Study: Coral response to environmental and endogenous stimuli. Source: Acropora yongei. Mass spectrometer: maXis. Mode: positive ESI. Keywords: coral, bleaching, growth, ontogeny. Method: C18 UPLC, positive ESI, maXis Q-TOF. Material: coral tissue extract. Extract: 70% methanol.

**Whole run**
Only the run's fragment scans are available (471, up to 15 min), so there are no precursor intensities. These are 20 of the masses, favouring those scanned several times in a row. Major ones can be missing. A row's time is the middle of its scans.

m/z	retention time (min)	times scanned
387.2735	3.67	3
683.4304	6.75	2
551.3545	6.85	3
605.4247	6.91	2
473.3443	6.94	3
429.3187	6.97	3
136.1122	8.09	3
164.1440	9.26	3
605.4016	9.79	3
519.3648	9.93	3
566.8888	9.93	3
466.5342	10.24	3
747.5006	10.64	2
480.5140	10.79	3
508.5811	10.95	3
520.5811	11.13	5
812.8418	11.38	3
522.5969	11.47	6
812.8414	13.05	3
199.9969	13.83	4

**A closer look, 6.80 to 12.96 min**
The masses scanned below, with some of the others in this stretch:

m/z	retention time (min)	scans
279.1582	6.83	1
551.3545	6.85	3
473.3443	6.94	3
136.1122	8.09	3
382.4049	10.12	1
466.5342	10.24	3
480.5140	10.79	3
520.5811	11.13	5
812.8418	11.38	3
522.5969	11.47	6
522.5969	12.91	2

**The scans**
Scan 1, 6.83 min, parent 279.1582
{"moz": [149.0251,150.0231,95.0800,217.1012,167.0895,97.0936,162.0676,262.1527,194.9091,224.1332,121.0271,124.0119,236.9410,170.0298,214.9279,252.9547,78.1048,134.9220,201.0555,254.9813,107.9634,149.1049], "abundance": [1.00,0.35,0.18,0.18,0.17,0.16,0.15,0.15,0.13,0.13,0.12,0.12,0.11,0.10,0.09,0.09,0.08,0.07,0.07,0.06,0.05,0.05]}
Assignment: Tentatively Dibutyl phthalate, CCCCOC(=O)c1ccccc1C(=O)OCCCC or a related isomer (C16H22O4, [M+H]+). Some main peaks are unassigned, so the spectrum may be mixed.

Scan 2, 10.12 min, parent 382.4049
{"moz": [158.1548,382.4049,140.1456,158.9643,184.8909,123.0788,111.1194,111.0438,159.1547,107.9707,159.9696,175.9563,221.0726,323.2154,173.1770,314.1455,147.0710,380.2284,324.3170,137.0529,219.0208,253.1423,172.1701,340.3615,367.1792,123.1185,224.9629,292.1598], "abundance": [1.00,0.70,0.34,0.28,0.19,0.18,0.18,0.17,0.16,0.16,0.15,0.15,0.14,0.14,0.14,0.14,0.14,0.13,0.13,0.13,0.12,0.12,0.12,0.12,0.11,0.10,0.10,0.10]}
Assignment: Ion formula probably C25H52NO+. Some main peaks are unassigned, so the spectrum may be mixed.

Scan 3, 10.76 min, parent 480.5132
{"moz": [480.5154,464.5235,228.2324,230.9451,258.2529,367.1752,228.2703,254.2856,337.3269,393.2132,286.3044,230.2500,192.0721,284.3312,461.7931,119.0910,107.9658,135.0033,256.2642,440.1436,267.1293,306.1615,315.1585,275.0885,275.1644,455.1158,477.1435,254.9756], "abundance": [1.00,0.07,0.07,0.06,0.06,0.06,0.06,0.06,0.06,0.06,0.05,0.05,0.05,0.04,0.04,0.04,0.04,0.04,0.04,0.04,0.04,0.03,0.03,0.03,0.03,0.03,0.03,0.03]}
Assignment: Ion formula probably C32H66NO+.

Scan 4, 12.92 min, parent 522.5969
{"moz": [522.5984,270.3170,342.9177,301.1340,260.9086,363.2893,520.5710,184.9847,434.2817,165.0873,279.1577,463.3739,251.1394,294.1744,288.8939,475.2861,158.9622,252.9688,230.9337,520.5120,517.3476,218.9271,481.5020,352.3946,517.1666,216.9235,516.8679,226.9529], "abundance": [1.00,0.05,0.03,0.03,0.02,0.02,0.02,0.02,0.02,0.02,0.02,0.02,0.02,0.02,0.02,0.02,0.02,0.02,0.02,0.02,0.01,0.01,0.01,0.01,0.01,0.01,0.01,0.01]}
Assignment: Ion formula probably C36H76N+.

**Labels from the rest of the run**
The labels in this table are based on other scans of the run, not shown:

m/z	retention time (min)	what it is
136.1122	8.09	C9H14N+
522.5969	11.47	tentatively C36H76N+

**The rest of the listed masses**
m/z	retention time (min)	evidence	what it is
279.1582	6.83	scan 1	tentatively Dibutyl phthalate or an isomer, C16H22O4 [M+H]+ (the spectrum may be mixed), usually a lab contaminant
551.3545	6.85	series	probably an ethoxylated polymer, one of a series with steps of C2H4O
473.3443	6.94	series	probably an ethoxylated polymer, one of a series with steps of C2H4O
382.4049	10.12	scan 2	tentatively C25H52NO+ (the spectrum may be mixed)
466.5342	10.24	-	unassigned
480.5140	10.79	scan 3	tentatively C32H66NO+
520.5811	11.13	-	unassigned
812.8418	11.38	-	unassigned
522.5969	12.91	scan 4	tentatively C36H76N+